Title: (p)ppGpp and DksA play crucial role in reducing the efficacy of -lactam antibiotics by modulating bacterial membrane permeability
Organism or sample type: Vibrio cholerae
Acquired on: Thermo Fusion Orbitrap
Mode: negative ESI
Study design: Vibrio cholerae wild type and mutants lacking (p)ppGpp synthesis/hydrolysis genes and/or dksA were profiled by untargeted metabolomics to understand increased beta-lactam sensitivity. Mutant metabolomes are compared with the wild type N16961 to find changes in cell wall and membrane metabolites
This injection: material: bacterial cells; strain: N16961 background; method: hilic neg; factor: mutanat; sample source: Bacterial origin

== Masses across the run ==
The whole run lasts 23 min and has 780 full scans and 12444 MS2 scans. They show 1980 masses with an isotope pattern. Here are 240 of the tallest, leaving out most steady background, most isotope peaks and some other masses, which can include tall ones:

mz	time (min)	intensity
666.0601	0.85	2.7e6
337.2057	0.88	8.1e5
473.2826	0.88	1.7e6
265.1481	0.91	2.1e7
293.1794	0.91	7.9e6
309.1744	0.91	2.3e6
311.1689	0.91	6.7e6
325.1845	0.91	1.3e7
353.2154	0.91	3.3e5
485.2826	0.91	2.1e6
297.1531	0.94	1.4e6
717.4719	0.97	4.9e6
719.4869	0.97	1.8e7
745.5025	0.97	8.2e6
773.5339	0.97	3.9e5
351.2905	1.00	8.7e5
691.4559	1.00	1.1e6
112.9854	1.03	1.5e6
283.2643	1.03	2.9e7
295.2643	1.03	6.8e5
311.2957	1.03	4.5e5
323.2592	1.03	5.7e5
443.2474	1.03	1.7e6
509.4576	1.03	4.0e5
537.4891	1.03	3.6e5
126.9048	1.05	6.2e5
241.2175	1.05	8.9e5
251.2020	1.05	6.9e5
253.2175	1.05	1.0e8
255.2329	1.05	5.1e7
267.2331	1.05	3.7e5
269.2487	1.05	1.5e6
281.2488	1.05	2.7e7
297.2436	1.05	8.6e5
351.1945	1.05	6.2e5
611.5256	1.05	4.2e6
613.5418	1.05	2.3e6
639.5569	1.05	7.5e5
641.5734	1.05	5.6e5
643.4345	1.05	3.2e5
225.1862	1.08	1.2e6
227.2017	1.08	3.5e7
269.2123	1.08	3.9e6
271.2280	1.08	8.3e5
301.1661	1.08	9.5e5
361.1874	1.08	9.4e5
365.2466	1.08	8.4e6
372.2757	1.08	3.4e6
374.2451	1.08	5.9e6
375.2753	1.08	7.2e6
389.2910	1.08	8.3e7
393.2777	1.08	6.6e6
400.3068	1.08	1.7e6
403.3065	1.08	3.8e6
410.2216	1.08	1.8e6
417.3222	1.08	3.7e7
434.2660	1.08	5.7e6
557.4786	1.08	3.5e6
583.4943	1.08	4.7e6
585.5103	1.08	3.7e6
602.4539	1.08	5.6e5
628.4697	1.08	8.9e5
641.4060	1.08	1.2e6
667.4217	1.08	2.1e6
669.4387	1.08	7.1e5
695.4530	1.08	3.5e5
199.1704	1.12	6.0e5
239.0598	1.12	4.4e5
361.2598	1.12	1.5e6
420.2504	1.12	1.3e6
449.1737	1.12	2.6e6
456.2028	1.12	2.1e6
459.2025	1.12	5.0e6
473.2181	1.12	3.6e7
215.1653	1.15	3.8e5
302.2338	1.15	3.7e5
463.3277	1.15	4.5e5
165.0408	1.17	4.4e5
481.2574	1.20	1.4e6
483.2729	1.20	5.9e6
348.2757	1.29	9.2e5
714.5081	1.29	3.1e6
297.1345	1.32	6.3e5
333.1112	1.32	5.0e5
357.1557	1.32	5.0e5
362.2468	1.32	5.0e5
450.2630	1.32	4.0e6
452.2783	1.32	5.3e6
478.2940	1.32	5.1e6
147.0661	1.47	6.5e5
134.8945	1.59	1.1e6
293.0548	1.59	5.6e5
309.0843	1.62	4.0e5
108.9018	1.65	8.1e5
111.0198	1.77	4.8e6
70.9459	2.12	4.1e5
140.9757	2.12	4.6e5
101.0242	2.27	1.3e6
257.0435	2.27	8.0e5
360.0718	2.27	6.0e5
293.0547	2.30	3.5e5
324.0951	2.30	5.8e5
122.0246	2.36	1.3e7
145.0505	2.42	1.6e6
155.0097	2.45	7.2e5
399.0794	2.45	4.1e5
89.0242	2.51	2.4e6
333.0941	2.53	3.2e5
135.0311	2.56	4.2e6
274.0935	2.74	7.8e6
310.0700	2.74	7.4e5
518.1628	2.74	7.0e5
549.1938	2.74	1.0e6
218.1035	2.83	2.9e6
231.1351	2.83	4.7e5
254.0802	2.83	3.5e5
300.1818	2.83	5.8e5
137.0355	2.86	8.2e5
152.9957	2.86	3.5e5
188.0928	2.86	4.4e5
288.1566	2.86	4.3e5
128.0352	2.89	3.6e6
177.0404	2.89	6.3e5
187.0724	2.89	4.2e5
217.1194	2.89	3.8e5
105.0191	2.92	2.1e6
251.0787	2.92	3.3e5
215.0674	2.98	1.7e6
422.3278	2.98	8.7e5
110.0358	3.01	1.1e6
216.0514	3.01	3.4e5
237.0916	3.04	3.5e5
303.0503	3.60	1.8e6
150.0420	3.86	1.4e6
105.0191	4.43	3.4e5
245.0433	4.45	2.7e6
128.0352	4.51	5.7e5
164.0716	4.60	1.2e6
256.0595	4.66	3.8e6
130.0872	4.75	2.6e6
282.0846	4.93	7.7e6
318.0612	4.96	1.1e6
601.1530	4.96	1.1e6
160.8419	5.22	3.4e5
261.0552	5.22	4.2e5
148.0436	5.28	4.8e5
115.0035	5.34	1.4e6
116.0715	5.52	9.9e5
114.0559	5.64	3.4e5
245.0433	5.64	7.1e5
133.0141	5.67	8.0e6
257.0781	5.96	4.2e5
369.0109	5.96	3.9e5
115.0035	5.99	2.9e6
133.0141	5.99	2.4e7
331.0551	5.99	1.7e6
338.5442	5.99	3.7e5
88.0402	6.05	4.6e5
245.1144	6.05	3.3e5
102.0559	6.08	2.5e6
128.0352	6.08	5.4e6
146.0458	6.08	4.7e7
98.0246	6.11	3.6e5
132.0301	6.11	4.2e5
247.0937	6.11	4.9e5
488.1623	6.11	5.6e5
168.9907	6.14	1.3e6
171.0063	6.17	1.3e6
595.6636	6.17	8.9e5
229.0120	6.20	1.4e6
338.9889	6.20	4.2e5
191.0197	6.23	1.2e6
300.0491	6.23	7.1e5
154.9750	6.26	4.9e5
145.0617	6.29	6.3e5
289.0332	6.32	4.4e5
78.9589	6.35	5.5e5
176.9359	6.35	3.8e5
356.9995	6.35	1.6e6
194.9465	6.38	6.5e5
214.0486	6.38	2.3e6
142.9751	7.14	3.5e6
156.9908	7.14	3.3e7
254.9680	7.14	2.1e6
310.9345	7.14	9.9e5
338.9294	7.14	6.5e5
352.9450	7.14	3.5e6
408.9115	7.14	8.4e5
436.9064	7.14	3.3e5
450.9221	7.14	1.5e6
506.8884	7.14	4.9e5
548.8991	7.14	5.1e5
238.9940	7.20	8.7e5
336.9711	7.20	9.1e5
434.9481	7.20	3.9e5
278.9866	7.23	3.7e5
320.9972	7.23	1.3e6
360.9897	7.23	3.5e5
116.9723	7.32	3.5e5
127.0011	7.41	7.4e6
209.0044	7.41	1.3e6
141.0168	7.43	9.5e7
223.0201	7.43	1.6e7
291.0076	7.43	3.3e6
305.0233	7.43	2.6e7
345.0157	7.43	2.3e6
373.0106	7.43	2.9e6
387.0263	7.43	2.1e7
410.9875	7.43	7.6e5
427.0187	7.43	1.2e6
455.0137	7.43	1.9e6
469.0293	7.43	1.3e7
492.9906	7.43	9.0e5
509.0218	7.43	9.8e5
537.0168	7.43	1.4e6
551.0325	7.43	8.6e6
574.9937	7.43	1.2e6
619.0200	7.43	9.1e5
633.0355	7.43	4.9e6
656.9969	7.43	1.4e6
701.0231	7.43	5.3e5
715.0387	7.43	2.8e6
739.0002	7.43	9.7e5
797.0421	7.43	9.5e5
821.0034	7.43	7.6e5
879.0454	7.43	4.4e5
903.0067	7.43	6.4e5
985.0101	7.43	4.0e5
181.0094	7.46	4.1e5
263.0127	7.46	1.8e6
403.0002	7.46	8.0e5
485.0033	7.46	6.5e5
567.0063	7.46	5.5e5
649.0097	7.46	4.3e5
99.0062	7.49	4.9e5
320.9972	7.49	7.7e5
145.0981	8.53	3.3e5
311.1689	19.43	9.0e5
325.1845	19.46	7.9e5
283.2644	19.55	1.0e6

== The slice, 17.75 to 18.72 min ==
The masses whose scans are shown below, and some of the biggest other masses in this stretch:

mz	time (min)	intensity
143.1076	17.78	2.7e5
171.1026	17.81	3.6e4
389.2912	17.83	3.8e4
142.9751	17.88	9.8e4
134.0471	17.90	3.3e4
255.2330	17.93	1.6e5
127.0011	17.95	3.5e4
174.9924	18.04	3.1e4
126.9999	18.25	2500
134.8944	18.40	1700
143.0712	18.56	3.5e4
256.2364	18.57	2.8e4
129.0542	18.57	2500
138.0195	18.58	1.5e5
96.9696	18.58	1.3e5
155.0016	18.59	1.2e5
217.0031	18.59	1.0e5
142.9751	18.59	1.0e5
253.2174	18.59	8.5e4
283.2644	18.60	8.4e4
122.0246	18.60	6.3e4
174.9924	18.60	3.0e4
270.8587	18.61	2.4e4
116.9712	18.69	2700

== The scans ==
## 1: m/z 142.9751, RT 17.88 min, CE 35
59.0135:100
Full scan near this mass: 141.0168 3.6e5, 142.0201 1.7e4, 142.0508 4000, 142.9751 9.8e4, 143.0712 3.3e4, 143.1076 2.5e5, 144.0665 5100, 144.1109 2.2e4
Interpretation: Ion formula probably C2H4ClO5-. This ion alone may not settle the call. (p = 0.81) The spectrum may be mixed.

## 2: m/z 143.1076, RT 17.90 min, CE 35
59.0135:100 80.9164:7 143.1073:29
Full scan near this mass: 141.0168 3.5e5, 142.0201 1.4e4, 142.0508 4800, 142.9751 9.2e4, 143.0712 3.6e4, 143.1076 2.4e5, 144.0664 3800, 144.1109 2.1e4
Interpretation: C8H15O2-; most likely C8H16O2 as [M-H]-. No structure assigned. (p = 0.79).
Peak formulas, by exact mass: 143.1073 C8H15O2- (precursor); 59.0135 C2H3O2- (loss of C6H12)
Ranked candidates for C8H16O2 [M-H]-: Hexyl acetate, CCCCCCOC(C)=O (15%); octanoate, CCCCCCCC(=O)O (10%); not listed (75%)

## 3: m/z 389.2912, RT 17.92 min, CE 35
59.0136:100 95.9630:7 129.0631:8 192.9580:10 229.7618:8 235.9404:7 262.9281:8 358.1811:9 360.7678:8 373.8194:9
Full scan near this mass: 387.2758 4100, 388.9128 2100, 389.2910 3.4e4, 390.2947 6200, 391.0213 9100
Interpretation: Ion formula probably C21H41O6-. (p = 0.70).
Peak formulas, by exact mass: 59.0136 C2H3O2-

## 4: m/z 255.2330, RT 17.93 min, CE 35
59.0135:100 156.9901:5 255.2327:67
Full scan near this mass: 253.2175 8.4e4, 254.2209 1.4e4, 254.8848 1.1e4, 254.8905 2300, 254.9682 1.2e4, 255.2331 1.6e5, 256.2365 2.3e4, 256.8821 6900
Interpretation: C16H31O2-; most likely C16H32O2 as [M-H]-. No structure assigned. A better scan would help confirm this. (p = 0.72).
Peak formulas, by exact mass: 255.2327 C16H31O2- (precursor); 59.0135 C2H3O2-
Ranked candidates for C16H32O2 [M-H]-: Tetradecyl acetate, CCCCCCCCCCCCCCOC(C)=O (22%); tetradecan-2-yl acetate, CCCCCCCCCCCCC(C)OC(C)=O (4%); tetradecan-7-yl acetate, CCCCCCCC(CCCCCC)OC(C)=O (4%); tetradecan-6-yl acetate, CCCCCCCCC(CCCCC)OC(C)=O (3%); not listed (67%)

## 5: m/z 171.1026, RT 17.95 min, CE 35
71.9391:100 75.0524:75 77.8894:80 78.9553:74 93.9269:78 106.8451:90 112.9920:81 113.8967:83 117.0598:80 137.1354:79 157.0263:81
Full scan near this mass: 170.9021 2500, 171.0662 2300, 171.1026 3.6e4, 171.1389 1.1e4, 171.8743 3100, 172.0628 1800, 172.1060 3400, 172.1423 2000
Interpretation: Ion formula probably C9H15O3-. A better scan would help confirm this. Much of the strong signal is not assigned to this ion.

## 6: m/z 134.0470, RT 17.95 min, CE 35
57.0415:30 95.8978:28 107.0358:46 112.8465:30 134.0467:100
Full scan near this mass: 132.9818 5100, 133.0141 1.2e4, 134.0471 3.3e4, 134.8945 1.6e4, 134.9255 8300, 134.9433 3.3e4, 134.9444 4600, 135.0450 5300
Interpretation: Ion formula probably C5H4N5-.

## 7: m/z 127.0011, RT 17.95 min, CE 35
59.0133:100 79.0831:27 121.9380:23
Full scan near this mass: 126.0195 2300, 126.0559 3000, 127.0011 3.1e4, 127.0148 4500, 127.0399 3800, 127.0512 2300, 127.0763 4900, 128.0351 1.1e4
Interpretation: C3H4NaO4-; most likely C3H6O4 as [M+Na-2H]-. No structure assigned. This ion alone may not settle the call. (p = 0.80).
Peak formulas, by exact mass: 59.0133 C2H3O2- (loss of CHNaO2)

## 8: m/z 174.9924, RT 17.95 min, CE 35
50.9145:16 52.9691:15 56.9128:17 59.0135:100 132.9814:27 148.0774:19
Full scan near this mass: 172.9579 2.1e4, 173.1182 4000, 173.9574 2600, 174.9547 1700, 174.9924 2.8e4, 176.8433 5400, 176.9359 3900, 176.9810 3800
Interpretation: Losses from the precursor: C2H2O to 132.9814.

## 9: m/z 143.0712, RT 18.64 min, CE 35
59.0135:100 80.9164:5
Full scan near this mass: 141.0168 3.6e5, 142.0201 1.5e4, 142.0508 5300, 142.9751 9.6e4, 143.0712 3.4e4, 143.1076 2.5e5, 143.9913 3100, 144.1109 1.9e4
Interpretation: C7H11O3-; most likely C7H12O3 as [M-H]-. No structure assigned. (p = 0.84) The spectrum may be mixed.
Peak formulas, by exact mass: 59.0135 C2H3O2- (loss of C5H8O)

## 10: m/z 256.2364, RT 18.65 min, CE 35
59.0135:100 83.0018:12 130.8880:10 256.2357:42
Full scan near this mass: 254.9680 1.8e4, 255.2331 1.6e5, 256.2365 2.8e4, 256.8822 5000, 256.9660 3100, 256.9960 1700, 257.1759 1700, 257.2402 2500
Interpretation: C16H31O2-; most likely C16H32O2 as [M-H]-. No structure assigned. The selected precursor is its M+1 isotope peak. (p = 0.71)

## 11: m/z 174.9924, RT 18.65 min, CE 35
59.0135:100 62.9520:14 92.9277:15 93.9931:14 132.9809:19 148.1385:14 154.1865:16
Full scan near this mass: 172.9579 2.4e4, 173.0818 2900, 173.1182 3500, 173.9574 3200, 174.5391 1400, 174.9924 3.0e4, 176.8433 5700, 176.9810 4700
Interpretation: Losses from the precursor: C2H2O to 132.9809.

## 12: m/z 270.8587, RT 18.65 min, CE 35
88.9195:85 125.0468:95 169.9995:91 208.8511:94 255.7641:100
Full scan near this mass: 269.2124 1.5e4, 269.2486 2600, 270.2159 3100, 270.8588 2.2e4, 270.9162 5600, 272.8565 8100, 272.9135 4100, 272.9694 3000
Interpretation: Reads as inorganic or metal-containing ion. (p = 0.65)

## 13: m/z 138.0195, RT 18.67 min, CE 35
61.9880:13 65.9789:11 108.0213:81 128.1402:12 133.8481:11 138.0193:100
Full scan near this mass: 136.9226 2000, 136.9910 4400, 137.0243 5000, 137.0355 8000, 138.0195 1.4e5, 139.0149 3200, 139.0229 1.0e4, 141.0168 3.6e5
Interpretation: Composition C6H4NO3-; not identified further.

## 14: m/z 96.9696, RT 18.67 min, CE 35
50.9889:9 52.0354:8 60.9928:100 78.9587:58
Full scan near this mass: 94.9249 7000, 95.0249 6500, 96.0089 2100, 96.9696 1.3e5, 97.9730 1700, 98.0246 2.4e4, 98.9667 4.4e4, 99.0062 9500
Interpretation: Composition CH2ClO3-; not identified further. A better scan would help confirm this. (p = 0.92).
Peak formulas, by exact mass: 78.9587 CClO2- (loss of H2O); 60.9928 CHO3- (loss of HCl)

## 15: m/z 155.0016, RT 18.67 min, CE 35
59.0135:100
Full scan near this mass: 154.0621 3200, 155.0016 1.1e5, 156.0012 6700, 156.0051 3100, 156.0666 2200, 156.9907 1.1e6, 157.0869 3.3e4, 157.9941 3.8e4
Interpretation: Ion formula probably C3H7O5S-. The call may need more than this one scan. (p = 0.83).
Peak formulas, by exact mass: 59.0135 C2H3O2- (loss of CH4O3S)
Ranked candidates for C3H8O5S [M-H]-: LLQ, O=S(=O)(O)CC(O)CO (45%); 2,2-dihydroxypropane-1-sulfonic acid, CC(O)(O)CS(=O)(=O)O (3%); not listed (52%)

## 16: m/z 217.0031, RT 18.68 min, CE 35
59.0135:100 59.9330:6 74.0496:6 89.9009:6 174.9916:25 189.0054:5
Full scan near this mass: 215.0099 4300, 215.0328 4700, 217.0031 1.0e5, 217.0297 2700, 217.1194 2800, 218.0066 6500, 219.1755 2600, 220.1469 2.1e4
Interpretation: Losses from the precursor: C2H2O to 174.9916.

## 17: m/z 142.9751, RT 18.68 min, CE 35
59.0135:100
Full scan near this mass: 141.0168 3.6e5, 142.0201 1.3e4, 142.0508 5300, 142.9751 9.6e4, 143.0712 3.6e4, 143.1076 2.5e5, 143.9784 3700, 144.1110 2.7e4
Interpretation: Ion formula probably C2H4ClO5-. This ion alone may not settle the call. (p = 0.82) The spectrum may be mixed.

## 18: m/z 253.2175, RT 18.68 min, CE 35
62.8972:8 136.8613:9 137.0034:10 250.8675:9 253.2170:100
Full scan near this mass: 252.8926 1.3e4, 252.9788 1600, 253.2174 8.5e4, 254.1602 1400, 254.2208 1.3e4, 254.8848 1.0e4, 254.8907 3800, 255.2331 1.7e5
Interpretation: Ion formula probably C16H29O2-.

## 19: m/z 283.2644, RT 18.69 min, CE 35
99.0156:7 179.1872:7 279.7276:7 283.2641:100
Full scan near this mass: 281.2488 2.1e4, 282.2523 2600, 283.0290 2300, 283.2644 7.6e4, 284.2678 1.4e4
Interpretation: Ion formula probably C18H35O2-.

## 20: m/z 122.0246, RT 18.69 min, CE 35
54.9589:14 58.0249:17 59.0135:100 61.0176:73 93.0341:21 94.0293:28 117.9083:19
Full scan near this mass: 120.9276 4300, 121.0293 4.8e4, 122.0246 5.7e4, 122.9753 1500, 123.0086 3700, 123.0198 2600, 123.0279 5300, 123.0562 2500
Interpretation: C6H4NO2-; most likely C6H5NO2 as [M-H]-. No structure assigned.

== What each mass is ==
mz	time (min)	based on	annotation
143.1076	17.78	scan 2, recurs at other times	probably C8H16O2 [M-H]- (perhaps background, or a peak's tail)
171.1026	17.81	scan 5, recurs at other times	tentatively C9H15O3- (the spectrum may be mixed) (perhaps background, or a peak's tail)
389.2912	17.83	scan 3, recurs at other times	tentatively C21H41O6- (perhaps background, or a peak's tail)
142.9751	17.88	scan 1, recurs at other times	tentatively C2H4ClO5- (the spectrum may be mixed) (perhaps background, or a peak's tail)
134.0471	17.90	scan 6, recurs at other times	tentatively C5H4N5- (perhaps background, or a peak's tail)
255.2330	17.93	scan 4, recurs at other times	probably C16H32O2 [M-H]- (perhaps background, or a peak's tail)
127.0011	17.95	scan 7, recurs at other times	probably C3H6O4 [M+Na-2H]- (perhaps background, or a peak's tail)
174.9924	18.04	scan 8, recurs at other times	unknown (perhaps background, or a peak's tail)
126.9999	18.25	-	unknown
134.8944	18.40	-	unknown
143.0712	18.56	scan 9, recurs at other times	probably C7H12O3 [M-H]- (the spectrum may be mixed) (perhaps background, or a peak's tail)
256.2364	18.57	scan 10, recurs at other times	perhaps an isotope peak of C16H31O2- (perhaps background, or a peak's tail)
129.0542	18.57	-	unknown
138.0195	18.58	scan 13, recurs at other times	probably C6H4NO3- (perhaps background, or a peak's tail)
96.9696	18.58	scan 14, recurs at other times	probably CH2ClO3- (perhaps background, or a peak's tail)
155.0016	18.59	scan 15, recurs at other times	tentatively C3H7O5S- (perhaps background, or a peak's tail)
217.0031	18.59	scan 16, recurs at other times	unknown (perhaps background, or a peak's tail)
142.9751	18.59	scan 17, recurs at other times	tentatively C2H4ClO5- (the spectrum may be mixed) (perhaps background, or a peak's tail)
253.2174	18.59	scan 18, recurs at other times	tentatively C16H29O2- (perhaps background, or a peak's tail)
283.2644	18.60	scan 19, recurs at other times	tentatively C18H35O2- (perhaps background, or a peak's tail)
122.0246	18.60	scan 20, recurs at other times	probably C6H5NO2 [M-H]- (perhaps background, or a peak's tail)
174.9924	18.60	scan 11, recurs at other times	unknown (perhaps background, or a peak's tail)
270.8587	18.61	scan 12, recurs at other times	probably an inorganic or metal-containing ion (perhaps background, or a peak's tail)
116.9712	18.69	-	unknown